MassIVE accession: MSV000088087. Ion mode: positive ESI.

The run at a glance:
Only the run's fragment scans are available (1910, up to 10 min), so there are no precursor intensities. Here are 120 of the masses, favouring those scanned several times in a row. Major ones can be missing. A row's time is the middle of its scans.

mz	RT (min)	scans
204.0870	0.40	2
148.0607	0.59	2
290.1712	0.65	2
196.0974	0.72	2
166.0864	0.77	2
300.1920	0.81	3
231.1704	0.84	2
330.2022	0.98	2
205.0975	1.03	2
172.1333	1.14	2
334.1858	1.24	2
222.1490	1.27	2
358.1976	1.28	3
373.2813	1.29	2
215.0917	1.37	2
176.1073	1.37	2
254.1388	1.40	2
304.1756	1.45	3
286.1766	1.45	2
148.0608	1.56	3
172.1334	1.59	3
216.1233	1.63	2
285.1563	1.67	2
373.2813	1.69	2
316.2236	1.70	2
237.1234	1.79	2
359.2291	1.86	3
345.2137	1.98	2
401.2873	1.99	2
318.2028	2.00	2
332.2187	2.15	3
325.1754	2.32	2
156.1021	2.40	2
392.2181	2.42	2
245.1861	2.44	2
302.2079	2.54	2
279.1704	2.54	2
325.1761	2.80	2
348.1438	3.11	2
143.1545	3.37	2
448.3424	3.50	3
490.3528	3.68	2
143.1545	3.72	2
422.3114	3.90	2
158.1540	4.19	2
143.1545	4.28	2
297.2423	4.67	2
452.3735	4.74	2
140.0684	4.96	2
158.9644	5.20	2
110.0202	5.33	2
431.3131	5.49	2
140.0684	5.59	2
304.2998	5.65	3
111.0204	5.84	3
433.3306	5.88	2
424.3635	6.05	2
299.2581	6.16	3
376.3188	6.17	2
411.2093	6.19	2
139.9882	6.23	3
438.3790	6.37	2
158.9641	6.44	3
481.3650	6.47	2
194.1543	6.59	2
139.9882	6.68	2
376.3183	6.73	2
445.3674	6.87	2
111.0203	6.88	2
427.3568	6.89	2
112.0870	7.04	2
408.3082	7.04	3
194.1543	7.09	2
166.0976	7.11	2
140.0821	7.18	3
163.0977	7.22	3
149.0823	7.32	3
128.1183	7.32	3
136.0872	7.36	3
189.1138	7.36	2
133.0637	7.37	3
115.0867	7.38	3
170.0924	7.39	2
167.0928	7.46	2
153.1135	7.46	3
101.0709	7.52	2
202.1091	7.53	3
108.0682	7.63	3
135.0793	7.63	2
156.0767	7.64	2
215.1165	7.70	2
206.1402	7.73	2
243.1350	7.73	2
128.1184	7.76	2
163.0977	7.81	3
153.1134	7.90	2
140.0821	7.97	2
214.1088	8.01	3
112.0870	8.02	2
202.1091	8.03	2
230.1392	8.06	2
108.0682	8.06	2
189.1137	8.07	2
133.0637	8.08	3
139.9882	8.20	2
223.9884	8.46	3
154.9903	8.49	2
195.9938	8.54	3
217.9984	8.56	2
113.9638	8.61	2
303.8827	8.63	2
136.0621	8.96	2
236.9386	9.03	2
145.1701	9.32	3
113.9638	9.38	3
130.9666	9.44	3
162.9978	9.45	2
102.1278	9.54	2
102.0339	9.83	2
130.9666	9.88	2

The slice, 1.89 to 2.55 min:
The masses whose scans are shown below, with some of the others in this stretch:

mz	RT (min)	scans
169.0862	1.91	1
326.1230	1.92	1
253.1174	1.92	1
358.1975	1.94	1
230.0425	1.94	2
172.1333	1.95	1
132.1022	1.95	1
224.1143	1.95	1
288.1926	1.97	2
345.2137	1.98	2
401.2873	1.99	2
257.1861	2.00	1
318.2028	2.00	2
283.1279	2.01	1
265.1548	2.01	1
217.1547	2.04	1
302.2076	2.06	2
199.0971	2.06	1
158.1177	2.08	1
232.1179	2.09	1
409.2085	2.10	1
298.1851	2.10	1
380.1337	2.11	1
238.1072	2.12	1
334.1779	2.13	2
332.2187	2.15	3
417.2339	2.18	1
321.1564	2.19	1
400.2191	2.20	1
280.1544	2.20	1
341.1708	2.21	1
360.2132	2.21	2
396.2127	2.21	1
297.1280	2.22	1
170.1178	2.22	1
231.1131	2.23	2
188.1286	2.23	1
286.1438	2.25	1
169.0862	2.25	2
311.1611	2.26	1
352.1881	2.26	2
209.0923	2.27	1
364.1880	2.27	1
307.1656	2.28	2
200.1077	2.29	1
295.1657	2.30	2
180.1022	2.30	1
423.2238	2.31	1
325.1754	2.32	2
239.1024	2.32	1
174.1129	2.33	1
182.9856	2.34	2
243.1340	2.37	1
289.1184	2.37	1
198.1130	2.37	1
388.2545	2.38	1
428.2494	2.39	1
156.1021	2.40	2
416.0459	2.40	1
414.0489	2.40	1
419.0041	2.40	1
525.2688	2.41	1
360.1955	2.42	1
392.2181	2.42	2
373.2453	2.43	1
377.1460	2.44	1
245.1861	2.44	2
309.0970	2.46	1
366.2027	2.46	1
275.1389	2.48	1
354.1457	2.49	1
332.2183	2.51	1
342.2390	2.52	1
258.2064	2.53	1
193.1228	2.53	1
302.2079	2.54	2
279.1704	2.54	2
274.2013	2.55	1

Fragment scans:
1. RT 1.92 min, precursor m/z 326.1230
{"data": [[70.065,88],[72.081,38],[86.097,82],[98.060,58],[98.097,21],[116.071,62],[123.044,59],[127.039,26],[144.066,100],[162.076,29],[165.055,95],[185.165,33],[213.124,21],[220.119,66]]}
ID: Tentative composition C15H20NO7+. Confidence 0.80.
Peaks:
- 165.055: C9H9O3+
- 162.076: C6H12NO4+
- 144.066: C6H10NO3+
- 127.039: C6H7O3+
- 123.044: C7H7O2+
- 116.071: C5H10NO2+
- 98.097: C6H12N+
- 98.060: C5H8NO+
- 86.097: C5H12N+
- 72.081: C4H10N+
- 70.065: C4H8N+

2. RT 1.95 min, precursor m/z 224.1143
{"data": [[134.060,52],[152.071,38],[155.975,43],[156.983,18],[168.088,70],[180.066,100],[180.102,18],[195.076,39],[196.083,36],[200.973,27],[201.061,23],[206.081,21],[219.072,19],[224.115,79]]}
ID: Precursor loses C2H4 to 196.083. Small ions: 168.088 C6H10N5O+, 152.071 C8H10NO2+.

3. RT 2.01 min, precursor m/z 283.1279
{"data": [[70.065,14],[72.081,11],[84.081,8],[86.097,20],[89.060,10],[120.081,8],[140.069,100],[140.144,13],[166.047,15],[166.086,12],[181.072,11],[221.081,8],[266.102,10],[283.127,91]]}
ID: Small ions: 140.144 C9H18N+, 120.081 C8H10N+, 89.060 C4H9O2+, 86.097 C5H12N+, 84.081 C5H10N+, 72.081 C4H10N+, 70.065 C4H8N+. Commonly read as 86.097 (leucine or isoleucine immonium), though other structures fit.

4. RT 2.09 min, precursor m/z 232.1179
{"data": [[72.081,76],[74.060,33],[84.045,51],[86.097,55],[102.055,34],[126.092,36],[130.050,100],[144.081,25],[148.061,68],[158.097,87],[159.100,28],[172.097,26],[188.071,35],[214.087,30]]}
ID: C10H18NO5+; most likely C10H17NO5 as [M+H]+. No structure assigned. Confidence 0.96.
Peaks:
- 172.097: C8H14NO3+
- 148.061: C5H10NO4+
- 130.050: C5H8NO3+
- 126.092: C7H12NO+
- 102.055: C4H8NO2+
- 86.097: C5H12N+
- 84.045: C4H6NO+
- 74.060: C3H8NO+
- 72.081: C4H10N+
Ranked candidates for C10H17NO5 [M+H]+:
- CC(C)CC(=O)NC(CCC(=O)O)C(=O)O: 21%
- Glu-C5:0, CCCCC(=O)NC(CCC(=O)O)C(=O)O (in silico): 5%
- other: 74%

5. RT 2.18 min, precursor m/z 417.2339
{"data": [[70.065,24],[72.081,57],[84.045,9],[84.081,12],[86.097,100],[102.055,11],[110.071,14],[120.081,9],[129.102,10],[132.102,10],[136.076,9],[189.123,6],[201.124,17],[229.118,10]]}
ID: C18H33N4O7+; most likely C18H32N4O7 as [M+H]+. No structure assigned. Confidence 0.98.
Peaks:
- 229.118: C10H17N2O4+
- 201.124: C9H17N2O3+
- 189.123: C8H17N2O3+
- 136.076: C8H10NO+
- 132.102: C6H14NO2+
- 129.102: C6H13N2O+
- 120.081: C8H10N+
- 110.071: C5H8N3+
- 102.055: C4H8NO2+
- 86.097: C5H12N+
- 84.081: C5H10N+
- 84.045: C4H6NO+
- 72.081: C4H10N+
- 70.065: C4H8N+

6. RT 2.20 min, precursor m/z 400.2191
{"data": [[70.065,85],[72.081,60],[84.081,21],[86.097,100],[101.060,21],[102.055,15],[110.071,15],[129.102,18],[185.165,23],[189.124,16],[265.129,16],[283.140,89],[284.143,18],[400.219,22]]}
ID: Tentative composition C17H30N5O6+. Confidence 0.55.
Peaks:
- 400.219: C17H30N5O6+ (precursor)
- 283.140: C12H19N4O4+
- 265.129: C12H17N4O3+
- 189.124: C8H17N2O3+
- 185.165: C10H21N2O+
- 129.102: C6H13N2O+
- 110.071: C5H8N3+
- 102.055: C4H8NO2+
- 101.060: C5H9O2+
- 86.097: C5H12N+
- 84.081: C5H10N+
- 72.081: C4H10N+
- 70.065: C4H8N+

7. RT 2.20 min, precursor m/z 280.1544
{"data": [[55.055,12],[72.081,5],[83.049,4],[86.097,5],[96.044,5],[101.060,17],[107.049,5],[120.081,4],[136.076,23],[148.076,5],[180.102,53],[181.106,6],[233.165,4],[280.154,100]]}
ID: Tentative composition C15H22NO4+. Confidence 0.74.
Peaks:
- 280.154: C15H22NO4+ (precursor)
- 180.102: C10H14NO2+
- 148.076: C9H10NO+
- 136.076: C8H10NO+
- 120.081: C8H10N+
- 107.049: C7H7O+
- 101.060: C5H9O2+
- 96.044: C5H6NO+
- 86.097: C5H12N+
- 83.049: C5H7O+
- 72.081: C4H10N+
- 55.055: C4H7+

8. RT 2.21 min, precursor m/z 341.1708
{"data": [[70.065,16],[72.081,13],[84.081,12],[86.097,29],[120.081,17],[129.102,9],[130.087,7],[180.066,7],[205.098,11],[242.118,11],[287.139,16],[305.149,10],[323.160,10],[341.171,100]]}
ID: Tentative composition C16H25N2O6+. Confidence 0.80.
Peaks:
- 341.171: C16H25N2O6+ (precursor)
- 323.160: C16H23N2O5+
- 305.149: C16H21N2O4+
- 287.139: C16H19N2O3+
- 242.118: C15H16NO2+
- 205.098: C11H13N2O2+
- 180.066: C9H10NO3+
- 130.087: C6H12NO2+
- 129.102: C6H13N2O+
- 120.081: C8H10N+
- 86.097: C5H12N+
- 84.081: C5H10N+
- 72.081: C4H10N+
- 70.065: C4H8N+

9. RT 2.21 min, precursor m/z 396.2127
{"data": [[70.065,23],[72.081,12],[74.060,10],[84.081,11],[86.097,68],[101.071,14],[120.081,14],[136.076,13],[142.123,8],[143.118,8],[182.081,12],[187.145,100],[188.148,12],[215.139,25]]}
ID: C19H30N3O6+; most likely C19H29N3O6 as [M+H]+. No structure assigned. Confidence 0.99. Class: Polypeptides.
Peaks:
- 215.139: C10H19N2O3+
- 187.145: C9H19N2O2+
- 182.081: C9H12NO3+
- 143.118: C7H15N2O+
- 142.123: C8H16NO+
- 136.076: C8H10NO+
- 120.081: C8H10N+
- 101.071: C4H9N2O+
- 86.097: C5H12N+
- 84.081: C5H10N+
- 74.060: C3H8NO+
- 72.081: C4H10N+
- 70.065: C4H8N+
Ranked candidates for C19H29N3O6 [M+H]+:
- Thr-Leu-Tyr, CC(C)CC(NC(=O)C(N)C(C)O)C(=O)NC(Cc1ccc(O)cc1)C(=O)O: 27%
- Thr-Ile-Tyr, CCC(C)C(NC(=O)C(N)C(C)O)C(=O)NC(Cc1ccc(O)cc1)C(=O)O: 11%
- other: 62%

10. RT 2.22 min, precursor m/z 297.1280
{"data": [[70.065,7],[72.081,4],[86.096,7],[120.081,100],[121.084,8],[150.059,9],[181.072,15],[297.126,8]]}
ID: C14H20N2O3S, [M+H]+: H-Phe-Met-OH or an isomer (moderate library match). CSCCC(NC(=O)C(N)Cc1ccccc1)C(=O)O.
Peaks:
- 297.126: C14H21N2O3S+ (precursor)
- 150.059: C5H12NO2S+
- 120.081: C8H10N+
- 86.096: C5H12N+
- 72.081: C4H10N+
- 70.065: C4H8N+

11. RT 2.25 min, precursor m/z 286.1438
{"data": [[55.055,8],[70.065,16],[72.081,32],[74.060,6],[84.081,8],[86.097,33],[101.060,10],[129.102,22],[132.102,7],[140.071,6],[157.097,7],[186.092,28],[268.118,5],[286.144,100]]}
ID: Composition C17H20NO3+; not identified further. Confidence 1.00.
Peaks:
- 286.144: C17H20NO3+ (precursor)
- 186.092: C12H12NO+
- 140.071: C7H10NO2+
- 132.102: C6H14NO2+
- 101.060: C5H9O2+
- 86.097: C5H12N+
- 84.081: C5H10N+
- 74.060: C3H8NO+
- 72.081: C4H10N+
- 70.065: C4H8N+
- 55.055: C4H7+

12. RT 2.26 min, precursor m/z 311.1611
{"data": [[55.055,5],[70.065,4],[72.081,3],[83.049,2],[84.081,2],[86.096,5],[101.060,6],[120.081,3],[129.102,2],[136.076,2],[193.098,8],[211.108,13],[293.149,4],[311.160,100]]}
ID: Tentative composition C15H23N2O5+. Confidence 0.68.
Peaks:
- 311.160: C15H23N2O5+ (precursor)
- 293.149: C15H21N2O4+
- 211.108: C10H15N2O3+
- 193.098: C10H13N2O2+
- 136.076: C8H10NO+
- 129.102: C6H13N2O+
- 120.081: C8H10N+
- 101.060: C5H9O2+
- 86.096: C5H12N+
- 84.081: C5H10N+
- 83.049: C5H7O+
- 72.081: C4H10N+
- 70.065: C4H8N+
- 55.055: C4H7+
Ranked candidates for C15H22N2O5 [M+H]+:
- 5-[[3-(4-carboxybutoxy)-2-pyridinyl]amino]pentanoic acid, O=C(O)CCCCNc1ncccc1OCCCCC(=O)O: 30%
- O=C(O)CCCCN(CCCCC(=O)O)c1ncccc1O (in silico): 3%
- other: 67%

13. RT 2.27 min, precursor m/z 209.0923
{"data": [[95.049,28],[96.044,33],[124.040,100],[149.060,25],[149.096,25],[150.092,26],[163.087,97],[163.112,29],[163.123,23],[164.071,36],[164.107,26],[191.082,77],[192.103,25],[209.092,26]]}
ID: C10H13N2O3+; most likely C10H12N2O3 as [M+H]+. No structure assigned. Confidence 0.84.
Peaks:
- 209.092: C10H13N2O3+ (precursor)
- 191.082: C10H11N2O2+
- 164.071: C9H10NO2+
- 163.087: C9H11N2O+
- 150.092: C9H12NO+
- 149.060: C9H9O2+
- 124.040: C6H6NO2+
- 96.044: C5H6NO+
- 95.049: C6H7O+
Ranked candidates for C10H12N2O3 [M+H]+:
- 4-(pyridine-2-carbonylamino)butanoic acid, O=C(O)CCCNC(=O)c1ccccn1: 8%
- 2-(pyridine-2-carbonylamino)butanoic acid, CCC(NC(=O)c1ccccn1)C(=O)O: 7%
- other: 85%

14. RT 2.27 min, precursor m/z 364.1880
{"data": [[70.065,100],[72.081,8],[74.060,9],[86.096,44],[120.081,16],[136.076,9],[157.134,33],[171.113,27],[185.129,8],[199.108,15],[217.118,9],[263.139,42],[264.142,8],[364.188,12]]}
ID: [M+H]+ of C18H25N3O5; probably Thr-Pro-Phe, CC(O)C(N)C(=O)N1CCCC1C(=O)NC(Cc1ccccc1)C(=O)O or a near isomer. Confidence 0.72.
Peaks:
- 364.188: C18H26N3O5+ (precursor)
- 263.139: C14H19N2O3+
- 217.118: C9H17N2O4+
- 199.108: C9H15N2O3+
- 185.129: C9H17N2O2+
- 171.113: C8H15N2O2+
- 157.134: C8H17N2O+
- 136.076: C8H10NO+
- 120.081: C8H10N+
- 86.096: C5H12N+
- 74.060: C3H8NO+
- 72.081: C4H10N+
- 70.065: C4H8N+

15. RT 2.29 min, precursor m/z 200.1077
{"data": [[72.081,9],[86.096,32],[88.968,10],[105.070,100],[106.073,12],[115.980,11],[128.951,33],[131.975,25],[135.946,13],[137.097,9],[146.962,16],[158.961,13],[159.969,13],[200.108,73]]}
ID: Tentative composition C13H14NO+.

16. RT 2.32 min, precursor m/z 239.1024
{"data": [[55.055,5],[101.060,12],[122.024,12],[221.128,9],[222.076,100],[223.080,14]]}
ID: Composition C11H15N2O4+; not identified further. Confidence 0.97.
Peaks:
- 222.076: C11H12NO4+
- 122.024: C6H4NO2+
- 101.060: C5H9O2+
- 55.055: C4H7+

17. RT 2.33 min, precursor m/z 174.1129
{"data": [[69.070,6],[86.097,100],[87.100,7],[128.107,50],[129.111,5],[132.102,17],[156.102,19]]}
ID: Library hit: N-acetyl-l-leucine; C8H15NO3; [M+H]+; CC(=O)NC(CC(C)C)C(=O)O. Alternative with the same formula: N-Acetyl-D-allo-isoleucine (CCC(C)C(NC(C)=O)C(=O)O).
Peaks:
- 156.102: C8H14NO2+
- 132.102: C6H14NO2+
- 128.107: C7H14NO+
- 86.097: C5H12N+

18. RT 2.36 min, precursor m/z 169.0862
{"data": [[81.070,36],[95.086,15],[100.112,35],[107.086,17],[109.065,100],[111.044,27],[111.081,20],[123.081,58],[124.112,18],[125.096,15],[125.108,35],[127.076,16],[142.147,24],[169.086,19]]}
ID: C9H13O3+; most likely C9H12O3 as [M+H]+. No structure assigned. Confidence 0.91.
Peaks:
- 169.086: C9H13O3+ (precursor)
- 127.076: C7H11O2+
- 125.096: C8H13O+
- 123.081: C8H11O+
- 111.081: C7H11O+
- 111.044: C6H7O2+
- 109.065: C7H9O+
- 107.086: C8H11+
- 95.086: C7H11+
- 81.070: C6H9+
Ranked candidates for C9H12O3 [M+H]+:
- 3,5-dimethyl-5-(2-oxopropyl)furan-2-one, CC(=O)CC1(C)C=C(C)C(=O)O1: 8%
- 3-methyl-2-(3-oxobutyl)-2H-furan-5-one, CC(=O)CCC1OC(=O)C=C1C: 8%
- CC(=O)CCC1=C(C)COC1=O (in silico): 6%
- other: 78%

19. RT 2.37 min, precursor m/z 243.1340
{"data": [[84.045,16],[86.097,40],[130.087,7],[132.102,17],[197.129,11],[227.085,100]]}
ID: Tentative composition C11H19N2O4+. May be an in-source fragment. Much of the strong signal is not assigned to this ion.

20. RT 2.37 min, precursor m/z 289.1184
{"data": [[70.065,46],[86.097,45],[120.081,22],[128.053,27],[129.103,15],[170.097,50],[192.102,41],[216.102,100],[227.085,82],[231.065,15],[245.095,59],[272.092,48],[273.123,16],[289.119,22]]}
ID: Tentatively O=C(O)CCC1NC(C(=O)O)Cc2c1[nH]c1ccccc21 or a related isomer (C15H16N2O4, [M+H]+). Confidence 0.50. Class: Harmala alkaloids.
Peaks:
- 289.119: C15H17N2O4+ (precursor)
- 272.092: C15H14NO4+
- 231.065: C13H11O4+
- 216.102: C13H14NO2+
- 192.102: C11H14NO2+
- 170.097: C12H12N+
- 120.081: C8H10N+
- 86.097: C5H12N+
- 70.065: C4H8N+
Ranked candidates for C15H16N2O4 [M+H]+:
- O=C(O)CCC1NC(C(=O)O)Cc2c1[nH]c1ccccc21: 29%
- O=C(O)CCC1(C(=O)O)NCCc2c1[nH]c1ccccc21: 5%
- other: 66%

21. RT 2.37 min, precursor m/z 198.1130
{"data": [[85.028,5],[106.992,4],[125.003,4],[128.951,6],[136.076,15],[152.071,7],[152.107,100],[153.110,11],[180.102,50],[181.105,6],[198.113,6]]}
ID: Composition C10H16NO3+; not identified further. Confidence 0.99.
Peaks:
- 198.113: C10H16NO3+ (precursor)
- 180.102: C10H14NO2+
- 152.107: C9H14NO+
- 152.071: C8H10NO2+
- 136.076: C8H10NO+
- 85.028: C4H5O2+

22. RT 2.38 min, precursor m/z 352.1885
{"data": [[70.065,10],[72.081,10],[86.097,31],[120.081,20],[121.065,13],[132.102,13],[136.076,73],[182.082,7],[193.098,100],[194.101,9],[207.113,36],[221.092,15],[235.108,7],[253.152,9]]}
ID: Tentative composition C17H26N3O5+. Confidence 0.72.
Peaks:
- 235.108: C12H15N2O3+
- 221.092: C11H13N2O3+
- 207.113: C11H15N2O2+
- 193.098: C10H13N2O2+
- 182.082: C9H12NO3+
- 136.076: C8H10NO+
- 132.102: C6H14NO2+
- 121.065: C8H9O+
- 120.081: C8H10N+
- 86.097: C5H12N+
- 72.081: C4H10N+
- 70.065: C4H8N+
Ranked candidates for C17H25N3O5 [M+H]+:
- Gly-Tyr-Ile, CCC(C)C(NC(=O)C(Cc1ccc(O)cc1)NC(=O)CN)C(=O)O: 8%
- Gly-Tyr-Leu, CC(C)CC(NC(=O)C(Cc1ccc(O)cc1)NC(=O)CN)C(=O)O: 7%
- other: 85%

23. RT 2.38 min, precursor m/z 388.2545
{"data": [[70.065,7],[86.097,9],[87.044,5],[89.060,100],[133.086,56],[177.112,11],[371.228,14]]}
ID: Likely Octaethylene glycol, OCCOCCOCCOCCOCCOCCOCCOCCO (C16H34O9, [M+NH4]+). Confidence 0.89. Class: Organooxygen compounds.
Peaks:
- 371.228: C16H35O9+
- 177.112: C8H17O4+ (piece *CCOCCOCCOCCO)
- 133.086: C6H13O3+ (piece *CCOCCOCCO)
- 89.060: C4H9O2+ (piece *CCOCCO)
- 87.044: C4H7O2+
Ranked candidates for C16H34O9 [M+NH4]+:
- Octaethylene glycol, OCCOCCOCCOCCOCCOCCOCCOCCO: 89%
- other: 11%

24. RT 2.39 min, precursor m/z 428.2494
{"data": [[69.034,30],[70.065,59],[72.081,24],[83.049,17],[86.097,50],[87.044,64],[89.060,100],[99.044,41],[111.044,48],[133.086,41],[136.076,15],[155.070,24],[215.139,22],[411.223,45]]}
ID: Composition C18H38NO10+; not identified further. Confidence 0.94.
Peaks:
- 411.223: C18H35O10+
- 155.070: C8H11O3+
- 133.086: C6H13O3+
- 111.044: C6H7O2+
- 99.044: C5H7O2+
- 89.060: C4H9O2+
- 87.044: C4H7O2+
- 83.049: C5H7O+
- 69.034: C4H5O+

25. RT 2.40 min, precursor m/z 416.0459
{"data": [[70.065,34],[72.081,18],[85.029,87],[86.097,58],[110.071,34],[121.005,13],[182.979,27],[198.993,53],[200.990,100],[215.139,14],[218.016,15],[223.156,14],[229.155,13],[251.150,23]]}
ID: Small ions: 110.071 C5H8N3+, 86.097 C5H12N+, 85.029 C4H5O2+, 72.081 C4H10N+, 70.065 C4H8N+. Commonly read as 110.071 (histidine immonium), 86.097 (leucine or isoleucine immonium), 70.065 (proline immonium), though other structures fit.

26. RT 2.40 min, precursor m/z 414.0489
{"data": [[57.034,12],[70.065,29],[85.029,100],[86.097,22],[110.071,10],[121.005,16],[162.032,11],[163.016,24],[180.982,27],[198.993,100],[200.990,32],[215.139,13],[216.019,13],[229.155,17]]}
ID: Composition C12H23Cl3NO8+; not identified further. Confidence 1.00. Class: Organooxygen compounds.
Peaks:
- 216.019: C6H12Cl2NO3+
- 198.993: C6H9Cl2O3+
- 180.982: C6H7Cl2O2+
- 163.016: C6H8ClO3+
- 162.032: C6H9ClNO2+
- 121.005: C4H6ClO2+
- 85.029: C4H5O2+
- 57.034: C3H5O+

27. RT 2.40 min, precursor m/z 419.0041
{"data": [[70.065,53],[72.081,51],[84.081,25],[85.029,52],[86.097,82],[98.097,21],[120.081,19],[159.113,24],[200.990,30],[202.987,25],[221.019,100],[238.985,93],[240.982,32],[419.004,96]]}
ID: Small ions: 159.113 C7H15N2O2+, 120.081 C8H10N+, 98.097 C6H12N+, 86.097 C5H12N+, 85.029 C4H5O2+, 84.081 C5H10N+, 72.081 C4H10N+, 70.065 C4H8N+. Commonly read as 120.081 (phenylalanine immonium), 86.097 (leucine or isoleucine immonium), 84.081 (lysine or pipecolate immonium), though other structures fit.

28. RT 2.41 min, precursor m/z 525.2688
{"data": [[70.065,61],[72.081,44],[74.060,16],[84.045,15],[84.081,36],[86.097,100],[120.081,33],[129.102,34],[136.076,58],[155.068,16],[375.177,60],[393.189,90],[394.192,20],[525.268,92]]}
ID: Small ions: 136.076 C8H10NO+, 129.102 C6H13N2O+, 120.081 C8H10N+, 86.097 C5H12N+, 84.081 C5H10N+, 84.045 C4H6NO+, 74.060 C3H8NO+, 72.081 C4H10N+, 70.065 C4H8N+. Commonly read as 136.076 (tyrosine immonium), 120.081 (phenylalanine immonium), 86.097 (leucine or isoleucine immonium), though other structures fit.

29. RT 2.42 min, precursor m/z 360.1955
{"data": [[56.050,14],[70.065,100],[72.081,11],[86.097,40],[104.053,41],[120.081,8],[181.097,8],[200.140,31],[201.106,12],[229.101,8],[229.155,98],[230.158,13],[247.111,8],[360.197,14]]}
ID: C16H30N3O4S+; most likely C16H29N3O4S as [M+H]+. No structure assigned. Confidence 0.87.
Peaks:
- 360.197: C16H30N3O4S+ (precursor)
- 247.111: C10H19N2O3S+
- 229.155: C11H21N2O3+
- 229.101: C10H17N2O2S+
- 201.106: C9H17N2OS+
- 200.140: C9H18N3O2+
- 181.097: C9H13N2O2+
- 120.081: C8H10N+
- 104.053: C4H10NS+
- 86.097: C5H12N+
- 72.081: C4H10N+
- 70.065: C4H8N+
- 56.050: C3H6N+
Ranked candidates for C16H29N3O4S [M+H]+:
- Met-Pro-Leu, CSCCC(N)C(=O)N1CCCC1C(=O)NC(CC(C)C)C(=O)O: 20%
- Met-Pro-Ile, CCC(C)C(NC(=O)C1CCCN1C(=O)C(N)CCSC)C(=O)O: 17%
- other: 63%

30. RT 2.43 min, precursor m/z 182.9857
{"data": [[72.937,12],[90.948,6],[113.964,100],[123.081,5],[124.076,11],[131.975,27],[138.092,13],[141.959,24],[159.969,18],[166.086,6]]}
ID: Likely inorganic or metal-containing ion. Confidence 0.80.

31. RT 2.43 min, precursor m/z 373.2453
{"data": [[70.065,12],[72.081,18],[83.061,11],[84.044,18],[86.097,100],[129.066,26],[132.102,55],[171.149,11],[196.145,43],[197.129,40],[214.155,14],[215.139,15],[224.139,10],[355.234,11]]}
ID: C17H33N4O5+; most likely C17H32N4O5 as [M+H]+. No structure assigned. Confidence 0.97.
Peaks:
- 355.234: C17H31N4O4+
- 224.139: C11H18N3O2+
- 215.139: C10H19N2O3+
- 214.155: C10H20N3O2+
- 197.129: C10H17N2O2+
- 196.145: C10H18N3O+
- 171.149: C9H19N2O+
- 132.102: C6H14NO2+
- 129.066: C5H9N2O2+
- 86.097: C5H12N+
- 84.044: C4H6NO+
- 83.061: C4H7N2+
- 72.081: C4H10N+
- 70.065: C4H8N+
Ranked candidates for C17H32N4O5 [M+H]+:
- Gln-Ile-Leu, CCC(C)C(NC(=O)C(N)CCC(N)=O)C(=O)NC(CC(C)C)C(=O)O: 8%
- Gln-Leu-Ile, CCC(C)C(NC(=O)C(CC(C)C)NC(=O)C(N)CCC(N)=O)C(=O)O: 5%
- Gln-Leu-Leu, CC(C)CC(NC(=O)C(CC(C)C)NC(=O)C(N)CCC(N)=O)C(=O)O: 5%
- other: 82%

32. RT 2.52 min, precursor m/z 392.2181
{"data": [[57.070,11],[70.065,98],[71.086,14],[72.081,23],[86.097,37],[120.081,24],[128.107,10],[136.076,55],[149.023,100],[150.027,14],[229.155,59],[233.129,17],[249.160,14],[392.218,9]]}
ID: C20H30N3O5+; most likely C20H29N3O5 as [M+H]+. No structure assigned. Confidence 0.97.
Peaks:
- 392.218: C20H30N3O5+ (precursor)
- 249.160: C14H21N2O2+
- 233.129: C13H17N2O2+
- 229.155: C11H21N2O3+
- 149.023: C8H5O3+
- 136.076: C8H10NO+
- 128.107: C7H14NO+
- 120.081: C8H10N+
- 86.097: C5H12N+
- 72.081: C4H10N+
- 71.086: C5H11+
- 70.065: C4H8N+
- 57.070: C4H9+

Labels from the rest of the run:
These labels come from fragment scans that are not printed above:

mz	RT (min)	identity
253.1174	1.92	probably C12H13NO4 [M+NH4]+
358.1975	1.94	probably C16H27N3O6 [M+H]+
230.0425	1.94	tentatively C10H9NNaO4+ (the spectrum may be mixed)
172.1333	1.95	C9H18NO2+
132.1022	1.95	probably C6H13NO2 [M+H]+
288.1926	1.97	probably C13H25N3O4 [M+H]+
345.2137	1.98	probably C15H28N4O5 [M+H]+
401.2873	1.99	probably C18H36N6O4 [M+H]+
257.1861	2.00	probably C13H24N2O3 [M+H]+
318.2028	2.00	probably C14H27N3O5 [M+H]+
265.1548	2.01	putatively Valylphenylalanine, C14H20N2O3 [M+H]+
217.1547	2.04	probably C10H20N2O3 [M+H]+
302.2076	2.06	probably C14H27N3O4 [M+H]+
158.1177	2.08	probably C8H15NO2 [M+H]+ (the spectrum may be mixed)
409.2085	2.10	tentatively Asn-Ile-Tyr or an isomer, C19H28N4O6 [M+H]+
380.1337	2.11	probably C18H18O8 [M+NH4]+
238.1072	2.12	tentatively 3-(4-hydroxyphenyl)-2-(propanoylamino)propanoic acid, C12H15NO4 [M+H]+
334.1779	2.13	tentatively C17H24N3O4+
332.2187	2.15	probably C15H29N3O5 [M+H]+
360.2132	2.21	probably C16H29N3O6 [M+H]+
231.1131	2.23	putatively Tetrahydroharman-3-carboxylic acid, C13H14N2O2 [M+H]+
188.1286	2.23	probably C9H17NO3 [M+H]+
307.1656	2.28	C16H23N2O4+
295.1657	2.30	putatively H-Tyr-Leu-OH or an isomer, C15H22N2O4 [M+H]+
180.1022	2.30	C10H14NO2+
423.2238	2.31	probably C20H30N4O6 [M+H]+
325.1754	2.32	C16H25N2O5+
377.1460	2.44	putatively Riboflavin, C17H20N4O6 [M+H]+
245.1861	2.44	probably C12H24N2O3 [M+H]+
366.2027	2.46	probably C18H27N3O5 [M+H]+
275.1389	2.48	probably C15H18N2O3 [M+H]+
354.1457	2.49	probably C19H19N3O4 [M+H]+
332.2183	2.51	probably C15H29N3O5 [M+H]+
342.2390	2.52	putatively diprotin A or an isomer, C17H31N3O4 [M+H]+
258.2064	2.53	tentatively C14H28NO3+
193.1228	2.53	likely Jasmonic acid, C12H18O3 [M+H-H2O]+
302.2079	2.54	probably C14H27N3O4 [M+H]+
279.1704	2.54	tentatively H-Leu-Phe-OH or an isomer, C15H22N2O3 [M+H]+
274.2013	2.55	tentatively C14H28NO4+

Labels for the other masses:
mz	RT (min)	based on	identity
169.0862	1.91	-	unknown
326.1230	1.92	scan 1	tentatively C15H20NO7+
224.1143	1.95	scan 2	unknown
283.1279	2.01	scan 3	unknown
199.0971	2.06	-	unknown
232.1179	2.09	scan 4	probably C10H17NO5 [M+H]+
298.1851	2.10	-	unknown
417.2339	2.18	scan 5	probably C18H32N4O7 [M+H]+
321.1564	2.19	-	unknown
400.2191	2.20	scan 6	tentatively C17H30N5O6+
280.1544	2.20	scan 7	tentatively C15H22NO4+
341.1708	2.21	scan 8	tentatively C16H25N2O6+
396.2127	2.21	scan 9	probably C19H29N3O6 [M+H]+
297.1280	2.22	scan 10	tentatively H-Phe-Met-OH or an isomer, C14H20N2O3S [M+H]+
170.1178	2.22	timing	probably [M+H-H2O]+ of the molecule that gives 188.1286 (C9H17NO3)
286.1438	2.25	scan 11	C17H20NO3+
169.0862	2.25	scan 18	probably C9H12O3 [M+H]+
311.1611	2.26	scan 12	tentatively C15H23N2O5+
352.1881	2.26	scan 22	tentatively C17H26N3O5+
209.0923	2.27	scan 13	probably C10H12N2O3 [M+H]+
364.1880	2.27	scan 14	likely Thr-Pro-Phe or an isomer, C18H25N3O5 [M+H]+
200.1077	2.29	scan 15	tentatively C13H14NO+
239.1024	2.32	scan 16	C11H15N2O4+
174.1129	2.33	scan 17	putatively N-acetyl-l-leucine or an isomer, C8H15NO3 [M+H]+
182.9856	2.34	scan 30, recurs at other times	probably an inorganic or metal-containing ion (perhaps background, or a peak's tail)
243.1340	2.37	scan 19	tentatively C11H19N2O4+ (the spectrum may be mixed)
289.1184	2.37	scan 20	tentatively O=C(O)CCC1NC(C(=O)O)Cc2c1[nH]c1ccccc21 or an isomer, C15H16N2O4 [M+H]+
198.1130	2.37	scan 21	C10H16NO3+
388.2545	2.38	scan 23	likely Octaethylene glycol, C16H34O9 [M+NH4]+, usually a lab contaminant
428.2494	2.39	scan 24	C18H38NO10+
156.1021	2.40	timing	probably [M+H-H2O]+ of the molecule that gives 174.1129 (putatively N-acetyl-l-leucine or an isomer)
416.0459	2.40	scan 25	unknown
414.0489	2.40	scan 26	C12H23Cl3NO8+
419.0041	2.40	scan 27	unknown
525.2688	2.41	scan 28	unknown
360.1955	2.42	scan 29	probably C16H29N3O4S [M+H]+
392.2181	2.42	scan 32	probably C20H29N3O5 [M+H]+
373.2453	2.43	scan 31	probably C17H32N4O5 [M+H]+
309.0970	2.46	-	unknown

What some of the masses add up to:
- At 2.23 min, 2 masses probably come from one molecule, C9H17NO3: 188.1286 [M+H]+ and 170.1178 [M+H-H2O]+.
- At 2.33 min, 2 masses probably come from one molecule, putatively N-acetyl-l-leucine or an isomer (C8H15NO3): 174.1129 [M+H]+ and 156.1021 [M+H-H2O]+.